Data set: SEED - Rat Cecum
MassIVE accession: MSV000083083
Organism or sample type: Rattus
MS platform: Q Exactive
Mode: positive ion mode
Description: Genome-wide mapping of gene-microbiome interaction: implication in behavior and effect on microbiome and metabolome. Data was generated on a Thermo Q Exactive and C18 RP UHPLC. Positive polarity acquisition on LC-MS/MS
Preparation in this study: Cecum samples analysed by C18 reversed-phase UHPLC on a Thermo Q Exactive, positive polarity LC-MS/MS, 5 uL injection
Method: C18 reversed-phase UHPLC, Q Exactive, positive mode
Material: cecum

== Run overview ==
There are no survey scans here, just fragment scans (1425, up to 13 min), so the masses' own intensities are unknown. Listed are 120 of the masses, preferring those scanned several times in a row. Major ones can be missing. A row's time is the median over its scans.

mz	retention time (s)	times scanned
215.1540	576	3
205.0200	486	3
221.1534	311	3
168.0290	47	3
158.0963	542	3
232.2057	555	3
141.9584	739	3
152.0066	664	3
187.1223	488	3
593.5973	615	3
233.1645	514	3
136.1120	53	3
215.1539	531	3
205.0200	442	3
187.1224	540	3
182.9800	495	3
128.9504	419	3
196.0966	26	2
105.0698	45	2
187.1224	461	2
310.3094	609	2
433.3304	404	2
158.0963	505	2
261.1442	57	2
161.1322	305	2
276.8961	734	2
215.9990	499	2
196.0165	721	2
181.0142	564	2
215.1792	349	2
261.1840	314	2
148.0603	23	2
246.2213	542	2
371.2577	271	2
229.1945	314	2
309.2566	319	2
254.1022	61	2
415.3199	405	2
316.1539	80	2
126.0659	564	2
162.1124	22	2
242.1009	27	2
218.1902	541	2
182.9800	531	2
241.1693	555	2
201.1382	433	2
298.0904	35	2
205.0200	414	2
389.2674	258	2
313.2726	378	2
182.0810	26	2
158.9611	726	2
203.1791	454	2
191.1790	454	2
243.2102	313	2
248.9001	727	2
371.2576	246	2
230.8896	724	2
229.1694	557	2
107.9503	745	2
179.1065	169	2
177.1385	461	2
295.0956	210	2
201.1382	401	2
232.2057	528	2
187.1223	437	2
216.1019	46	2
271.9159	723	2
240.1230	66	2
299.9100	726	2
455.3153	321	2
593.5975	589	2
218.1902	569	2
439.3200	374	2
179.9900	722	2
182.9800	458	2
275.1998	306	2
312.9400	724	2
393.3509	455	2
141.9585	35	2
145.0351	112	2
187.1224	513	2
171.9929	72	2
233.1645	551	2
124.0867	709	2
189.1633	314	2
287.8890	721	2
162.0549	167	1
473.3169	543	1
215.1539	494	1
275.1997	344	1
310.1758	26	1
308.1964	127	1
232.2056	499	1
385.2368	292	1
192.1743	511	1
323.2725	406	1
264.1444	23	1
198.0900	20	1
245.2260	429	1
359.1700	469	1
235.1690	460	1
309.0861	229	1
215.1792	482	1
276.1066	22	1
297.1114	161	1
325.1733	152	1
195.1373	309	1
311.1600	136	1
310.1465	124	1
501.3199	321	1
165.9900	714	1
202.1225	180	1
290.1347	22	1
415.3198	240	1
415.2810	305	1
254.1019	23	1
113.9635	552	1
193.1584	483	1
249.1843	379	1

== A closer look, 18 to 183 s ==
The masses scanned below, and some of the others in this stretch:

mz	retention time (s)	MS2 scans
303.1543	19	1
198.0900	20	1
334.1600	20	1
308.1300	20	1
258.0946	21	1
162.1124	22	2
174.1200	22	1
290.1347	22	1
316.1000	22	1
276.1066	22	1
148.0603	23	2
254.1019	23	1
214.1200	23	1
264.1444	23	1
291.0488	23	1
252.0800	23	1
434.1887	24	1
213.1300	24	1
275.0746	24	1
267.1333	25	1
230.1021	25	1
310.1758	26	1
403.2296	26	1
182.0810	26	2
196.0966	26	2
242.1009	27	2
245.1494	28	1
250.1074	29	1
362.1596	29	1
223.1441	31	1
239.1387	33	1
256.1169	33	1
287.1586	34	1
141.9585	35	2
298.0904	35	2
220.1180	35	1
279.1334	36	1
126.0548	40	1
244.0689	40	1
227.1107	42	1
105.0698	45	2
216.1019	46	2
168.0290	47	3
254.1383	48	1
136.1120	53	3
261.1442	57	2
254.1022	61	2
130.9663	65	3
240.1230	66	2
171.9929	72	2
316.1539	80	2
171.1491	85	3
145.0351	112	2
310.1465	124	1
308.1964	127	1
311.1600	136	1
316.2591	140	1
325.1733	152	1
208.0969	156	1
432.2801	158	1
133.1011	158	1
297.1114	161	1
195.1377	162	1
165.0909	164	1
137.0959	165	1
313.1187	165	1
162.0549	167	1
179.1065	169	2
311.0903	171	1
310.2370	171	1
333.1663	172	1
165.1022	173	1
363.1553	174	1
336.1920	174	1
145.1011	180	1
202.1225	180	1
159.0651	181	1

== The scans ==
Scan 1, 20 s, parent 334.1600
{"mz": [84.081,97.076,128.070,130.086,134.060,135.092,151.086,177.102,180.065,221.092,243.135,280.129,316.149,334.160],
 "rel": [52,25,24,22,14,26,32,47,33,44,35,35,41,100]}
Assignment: Peaks explained: 221.092 C11H13N2O3+, 177.102 C10H13N2O+, 84.081 C5H10N+. C13H24N3O7+; most likely C13H23N3O7 as [M+H]+. No structure assigned. (p = 0.82).
Possible structures for C13H23N3O7 [M+H]+ (probability):
CC(=O)NC(C(C)N)C1OC(O)(C(=O)O)CC(O)C1NC(C)=O 0.24
CC(=O)NC(C(C)O)C1OC(O)(C(=O)O)CC(O)C1N=C(C)N 0.14
5,7-diacetamido-8-amino-4,6-dihydroxy-2-oxononanoic acid, CC(=O)NC(C(C)N)C(O)C(NC(C)=O)C(O)CC(=O)C(=O)O 0.13
CC(=O)NC1C(O)CC(O)(C(=O)O)OC1C(N=C(C)N)C(C)O 0.11
not listed 0.38

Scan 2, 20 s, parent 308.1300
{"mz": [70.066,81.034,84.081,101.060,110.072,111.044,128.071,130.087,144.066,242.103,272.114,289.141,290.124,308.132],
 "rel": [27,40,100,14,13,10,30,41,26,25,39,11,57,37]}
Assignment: By mass alone: 144.066 C6H10NO3+, 130.087 C6H12NO2+, 128.071 C6H10NO2+, 84.081 C5H10N+, 81.034 C5H5O+. Often a marker: 84.081 (lysine or pipecolate immonium); isomers are possible.

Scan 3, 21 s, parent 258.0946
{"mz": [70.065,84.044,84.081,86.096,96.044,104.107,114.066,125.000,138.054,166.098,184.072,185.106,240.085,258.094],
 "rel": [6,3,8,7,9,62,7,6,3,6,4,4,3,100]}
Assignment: Ion formula probably C9H17NNaO6+. Another ion of the same compound would help confirm this. (p = 0.86)

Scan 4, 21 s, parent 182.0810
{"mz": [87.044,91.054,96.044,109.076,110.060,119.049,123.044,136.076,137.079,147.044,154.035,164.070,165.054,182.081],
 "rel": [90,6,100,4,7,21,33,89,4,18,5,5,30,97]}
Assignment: Fragment formulas: 165.054 C9H9O3+, 136.076 C8H10NO+, 123.044 C7H7O2+, 119.049 C8H7O+, 96.044 C5H6NO+, 87.044 C4H7O2+. [M+H]+ of C9H11NO3; best candidate, uncertain: Tyrosine, NC(Cc1ccc(O)cc1)C(=O)O. (p = 0.66).
Possible structures for C9H11NO3 [M+H]+ (probability):
Tyrosine, NC(Cc1ccc(O)cc1)C(=O)O 0.66
not listed 0.34

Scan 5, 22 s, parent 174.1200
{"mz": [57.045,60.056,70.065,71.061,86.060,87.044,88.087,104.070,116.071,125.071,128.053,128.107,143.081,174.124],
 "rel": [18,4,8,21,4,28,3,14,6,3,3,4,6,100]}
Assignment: Unknown.

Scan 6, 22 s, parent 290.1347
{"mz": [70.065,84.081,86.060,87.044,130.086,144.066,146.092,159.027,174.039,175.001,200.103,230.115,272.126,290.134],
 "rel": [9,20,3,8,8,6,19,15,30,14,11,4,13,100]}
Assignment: Ion formula probably C11H20N3O6+. This scan alone may not settle the call. (p = 0.81)

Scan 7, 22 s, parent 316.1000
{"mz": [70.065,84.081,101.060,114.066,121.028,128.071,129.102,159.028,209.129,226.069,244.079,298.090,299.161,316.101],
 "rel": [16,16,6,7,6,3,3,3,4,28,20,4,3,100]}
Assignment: Likely N-Acetylmuramic Acid, CC(=O)NC1C(O)OC(CO)C(O)C1OC(C)C(=O)O (C11H19NO8, [M+Na]+). (p = 0.78). Likely class: Organooxygen compounds.
Possible structures for C11H19NO8 [M+Na]+ (probability):
N-Acetylmuramic Acid, CC(=O)NC1C(O)OC(CO)C(O)C1OC(C)C(=O)O 0.85
not listed 0.15

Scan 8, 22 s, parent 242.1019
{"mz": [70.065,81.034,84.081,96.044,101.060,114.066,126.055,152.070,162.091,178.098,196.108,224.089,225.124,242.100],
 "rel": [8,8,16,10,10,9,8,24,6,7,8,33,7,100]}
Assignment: Mass differences fit C6H10O4 to 96.044. By mass alone: 152.070 C8H10NO2+, 114.066 C4H8N3O+, 101.060 C5H9O2+, 96.044 C5H6NO+, 84.081 C5H10N+. Often a marker: 84.081 (lysine or pipecolate immonium); isomers are possible.

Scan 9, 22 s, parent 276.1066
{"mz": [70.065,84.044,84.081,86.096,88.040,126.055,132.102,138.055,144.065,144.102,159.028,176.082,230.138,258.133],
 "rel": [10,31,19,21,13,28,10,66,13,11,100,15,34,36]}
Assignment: [M+H-H2O]+ of C11H19NO8; best candidate, uncertain: N-Acetylmuramic Acid, CC(=O)NC1C(O)OC(CO)C(O)C1OC(C)C(=O)O. (p = 0.67).
Possible structures (probability):
N-Acetylmuramic Acid, CC(=O)NC1C(O)OC(CO)C(O)C1OC(C)C(=O)O as [M+H-H2O]+ 0.67
CC(O)=NC1C2OCC(O2)C(O)C1OC(C)C(=O)O as [M+H]+ 0.17
not listed 0.16

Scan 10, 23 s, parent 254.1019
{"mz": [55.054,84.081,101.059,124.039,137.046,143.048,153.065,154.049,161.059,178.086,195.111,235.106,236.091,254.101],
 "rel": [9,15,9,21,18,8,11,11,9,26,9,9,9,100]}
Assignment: Ion formula probably C12H16NO5+. (p = 0.54)

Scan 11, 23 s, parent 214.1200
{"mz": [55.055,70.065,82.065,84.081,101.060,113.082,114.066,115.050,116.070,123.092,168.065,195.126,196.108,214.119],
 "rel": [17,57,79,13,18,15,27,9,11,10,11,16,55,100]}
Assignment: Fragment formulas: 196.108 C9H14N3O2+, 114.066 C4H8N3O+, 101.060 C5H9O2+, 82.065 C5H8N+, 70.065 C4H8N+, 55.055 C4H7+. C9H16N3O3+; most likely C9H15N3O3 as [M+H]+. No structure assigned. (p = 0.71)

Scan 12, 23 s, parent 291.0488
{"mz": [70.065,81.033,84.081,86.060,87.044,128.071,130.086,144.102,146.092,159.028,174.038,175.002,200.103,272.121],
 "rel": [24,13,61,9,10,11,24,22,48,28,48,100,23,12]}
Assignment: [M+K]+ of C10H12N4O4; best candidate, uncertain: Deoxyinosine, O=c1[nH]cnc2c1ncn2C1CC(O)C(CO)O1. (p = 0.59).
Possible structures for C10H12N4O4 [M+K]+ (probability):
Deoxyinosine, O=c1[nH]cnc2c1ncn2C1CC(O)C(CO)O1 0.59
not listed 0.41

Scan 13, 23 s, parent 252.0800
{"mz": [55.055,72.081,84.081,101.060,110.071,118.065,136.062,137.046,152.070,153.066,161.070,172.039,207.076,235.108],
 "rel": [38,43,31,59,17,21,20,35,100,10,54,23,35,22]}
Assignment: Tentative formulas, best first: C11H14N3O2S+ 0.27. By mass alone: 152.070 C8H10NO2+, 118.065 C8H8N+, 84.081 C5H10N+, 72.081 C4H10N+, 55.055 C4H7+. Often a marker: 84.081 (lysine or pipecolate immonium); isomers are possible.

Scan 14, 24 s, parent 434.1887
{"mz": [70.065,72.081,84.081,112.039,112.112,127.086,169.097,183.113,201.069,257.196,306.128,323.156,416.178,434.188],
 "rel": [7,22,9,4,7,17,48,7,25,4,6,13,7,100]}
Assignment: C17H32N5O4S2+; most likely C17H31N5O4S2 as [M+H]+. No structure assigned. (p = 0.85)

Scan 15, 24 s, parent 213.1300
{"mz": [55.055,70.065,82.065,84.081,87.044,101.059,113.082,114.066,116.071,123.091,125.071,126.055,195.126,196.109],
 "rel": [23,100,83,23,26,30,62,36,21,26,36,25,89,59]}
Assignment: No confident match or formula.

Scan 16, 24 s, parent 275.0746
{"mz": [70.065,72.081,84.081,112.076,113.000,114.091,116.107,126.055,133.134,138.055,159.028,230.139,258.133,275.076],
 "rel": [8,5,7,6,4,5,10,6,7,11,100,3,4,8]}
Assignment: Appears at about the same time as scan 12, and together they fit one molecule, C10H12N4O4, as [M+K]+ there and [M+Na]+ here. [M+Na]+ of C10H12N4O4; best candidate, uncertain: Deoxyinosine, O=c1[nH]cnc2c1ncn2C1CC(O)C(CO)O1. (p = 0.58).
Possible structures for C10H12N4O4 [M+Na]+ (probability):
Deoxyinosine, O=c1[nH]cnc2c1ncn2C1CC(O)C(CO)O1 0.58
not listed 0.42

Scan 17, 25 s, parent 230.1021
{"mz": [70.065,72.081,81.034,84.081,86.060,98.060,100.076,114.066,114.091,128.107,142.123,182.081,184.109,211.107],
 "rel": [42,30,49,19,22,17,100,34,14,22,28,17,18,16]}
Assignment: Fragments: 100.076 C5H10NO+, 81.034 C5H5O+. Composition C10H16NO5+; not identified further. (p = 0.99)

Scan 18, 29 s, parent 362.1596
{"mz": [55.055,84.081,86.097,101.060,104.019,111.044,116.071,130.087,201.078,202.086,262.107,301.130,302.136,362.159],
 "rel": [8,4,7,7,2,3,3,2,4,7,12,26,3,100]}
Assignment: Precursor ion composition C19H24NO6+; no structure assigned.

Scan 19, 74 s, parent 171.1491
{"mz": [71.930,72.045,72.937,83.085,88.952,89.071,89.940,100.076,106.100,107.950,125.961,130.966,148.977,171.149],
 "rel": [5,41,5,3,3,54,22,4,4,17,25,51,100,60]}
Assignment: Assigned ions: 100.076 C5H10NO+, 89.071 C3H9N2O+, 72.045 C3H6NO+. Ion formula probably C9H19N2O+. Much of the strong signal is not assigned to this ion.

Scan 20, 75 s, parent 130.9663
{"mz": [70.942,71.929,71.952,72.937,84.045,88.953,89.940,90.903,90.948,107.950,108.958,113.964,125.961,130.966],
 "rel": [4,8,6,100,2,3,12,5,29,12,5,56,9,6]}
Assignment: Reads as inorganic or metal-containing ion. (p = 0.80)

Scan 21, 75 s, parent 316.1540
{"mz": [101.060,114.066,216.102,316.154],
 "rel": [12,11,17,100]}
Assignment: Composition C18H22NO4+; not identified further. This scan alone may not settle the call. (p = 0.96)

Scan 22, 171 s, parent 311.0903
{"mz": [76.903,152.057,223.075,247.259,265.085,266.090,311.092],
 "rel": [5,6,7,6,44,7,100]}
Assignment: Composition C18H15O5+; not identified further. This scan alone may not settle the call. (p = 0.94)

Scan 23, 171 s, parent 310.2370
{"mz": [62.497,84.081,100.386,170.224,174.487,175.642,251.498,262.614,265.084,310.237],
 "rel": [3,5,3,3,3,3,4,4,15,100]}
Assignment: Ion formula probably C18H32NO3+. This scan alone may not settle the call.

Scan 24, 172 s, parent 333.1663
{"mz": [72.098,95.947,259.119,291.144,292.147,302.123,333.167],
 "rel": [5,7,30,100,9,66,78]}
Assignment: Mass differences fit CH5N to 302.123.

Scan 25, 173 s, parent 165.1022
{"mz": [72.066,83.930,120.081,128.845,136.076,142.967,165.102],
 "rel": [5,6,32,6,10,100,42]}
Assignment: Ion formula probably C9H13N2O+.

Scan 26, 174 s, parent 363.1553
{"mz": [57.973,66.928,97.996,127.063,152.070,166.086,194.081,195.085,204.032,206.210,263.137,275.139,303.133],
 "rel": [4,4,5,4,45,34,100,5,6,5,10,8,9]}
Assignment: Ion formula probably C18H23N2O6+. (p = 0.50)

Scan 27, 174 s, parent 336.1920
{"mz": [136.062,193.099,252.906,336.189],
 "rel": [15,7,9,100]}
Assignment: Ion formula probably C17H26N3O4+. This scan alone may not settle the call.

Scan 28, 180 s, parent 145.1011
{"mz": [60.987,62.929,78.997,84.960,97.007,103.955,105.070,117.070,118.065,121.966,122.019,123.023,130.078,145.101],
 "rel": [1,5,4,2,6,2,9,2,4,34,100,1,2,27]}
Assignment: Ion formula probably C11H13+. May be an in-source fragment. Much of the strong signal is not assigned to this ion.

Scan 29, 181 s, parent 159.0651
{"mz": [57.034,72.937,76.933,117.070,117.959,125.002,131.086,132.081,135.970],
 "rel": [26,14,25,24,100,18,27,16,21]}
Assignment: Ion formula probably C7H11O4+. This scan alone may not settle the call.

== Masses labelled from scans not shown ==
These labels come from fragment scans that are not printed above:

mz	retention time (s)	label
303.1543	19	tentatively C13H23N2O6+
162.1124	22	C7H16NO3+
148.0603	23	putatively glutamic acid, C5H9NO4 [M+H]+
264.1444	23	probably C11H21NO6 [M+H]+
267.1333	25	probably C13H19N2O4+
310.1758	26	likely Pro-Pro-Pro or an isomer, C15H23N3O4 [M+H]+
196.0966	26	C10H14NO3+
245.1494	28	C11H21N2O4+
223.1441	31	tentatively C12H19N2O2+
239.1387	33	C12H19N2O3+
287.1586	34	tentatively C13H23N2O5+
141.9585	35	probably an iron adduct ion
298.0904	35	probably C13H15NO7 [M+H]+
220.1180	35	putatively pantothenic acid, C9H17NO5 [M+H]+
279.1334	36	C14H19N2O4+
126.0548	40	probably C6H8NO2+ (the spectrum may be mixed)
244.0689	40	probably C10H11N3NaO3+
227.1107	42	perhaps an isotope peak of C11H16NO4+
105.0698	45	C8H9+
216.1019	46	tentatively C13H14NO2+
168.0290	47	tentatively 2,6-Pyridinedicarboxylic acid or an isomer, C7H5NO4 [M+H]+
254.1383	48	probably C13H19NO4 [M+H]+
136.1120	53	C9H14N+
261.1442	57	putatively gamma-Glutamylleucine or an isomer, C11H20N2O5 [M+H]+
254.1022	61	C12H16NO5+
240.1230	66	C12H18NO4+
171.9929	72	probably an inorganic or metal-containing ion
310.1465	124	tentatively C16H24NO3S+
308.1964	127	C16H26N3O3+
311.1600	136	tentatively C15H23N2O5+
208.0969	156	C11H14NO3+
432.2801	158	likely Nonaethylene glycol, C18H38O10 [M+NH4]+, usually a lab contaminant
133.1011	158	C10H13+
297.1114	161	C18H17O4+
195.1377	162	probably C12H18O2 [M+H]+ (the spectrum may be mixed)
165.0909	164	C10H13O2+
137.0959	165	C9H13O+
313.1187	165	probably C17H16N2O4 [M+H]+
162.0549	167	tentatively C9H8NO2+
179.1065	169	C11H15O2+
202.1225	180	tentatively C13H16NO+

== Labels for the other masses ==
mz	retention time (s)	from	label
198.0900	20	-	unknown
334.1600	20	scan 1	probably C13H23N3O7 [M+H]+
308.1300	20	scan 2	unknown
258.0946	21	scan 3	tentatively C9H17NNaO6+
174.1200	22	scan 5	unknown
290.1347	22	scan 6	tentatively C11H20N3O6+
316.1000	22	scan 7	likely N-Acetylmuramic Acid, C11H19NO8 [M+Na]+
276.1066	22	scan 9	tentatively N-Acetylmuramic Acid, C11H19NO8 [M+H-H2O]+
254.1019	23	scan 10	tentatively C12H16NO5+
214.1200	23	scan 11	probably C9H15N3O3 [M+H]+
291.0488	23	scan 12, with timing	probably [M+K]+ of the molecule that gives 275.0746 (tentatively Deoxyinosine)
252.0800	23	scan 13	unknown
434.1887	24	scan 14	probably C17H31N5O4S2 [M+H]+
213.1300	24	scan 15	unknown
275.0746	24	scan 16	tentatively Deoxyinosine, C10H12N4O4 [M+Na]+
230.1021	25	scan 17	C10H16NO5+
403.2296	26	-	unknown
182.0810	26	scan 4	tentatively Tyrosine, C9H11NO3 [M+H]+
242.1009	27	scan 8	unknown
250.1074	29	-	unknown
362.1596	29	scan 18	C19H24NO6+
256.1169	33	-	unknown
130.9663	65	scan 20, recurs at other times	probably an inorganic or metal-containing ion (perhaps background, or a peak's tail)
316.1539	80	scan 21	probably C18H22NO4+
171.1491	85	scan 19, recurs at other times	tentatively C9H19N2O+ (the spectrum may be mixed) (perhaps background, or a peak's tail)
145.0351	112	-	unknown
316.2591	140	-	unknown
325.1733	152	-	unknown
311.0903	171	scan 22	probably C18H15O5+
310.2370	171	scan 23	tentatively C18H32NO3+
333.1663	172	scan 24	unknown
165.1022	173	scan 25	tentatively C9H13N2O+
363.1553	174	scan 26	tentatively C18H23N2O6+
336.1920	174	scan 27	tentatively C17H26N3O4+
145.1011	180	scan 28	tentatively C11H13+ (the spectrum may be mixed)
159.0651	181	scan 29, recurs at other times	tentatively C7H11O4+ (perhaps background, or a peak's tail)

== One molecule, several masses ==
- At 24 s, 2 masses probably come from one molecule, tentatively Deoxyinosine (C10H12N4O4): 275.0746 [M+Na]+ and 291.0488 [M+K]+.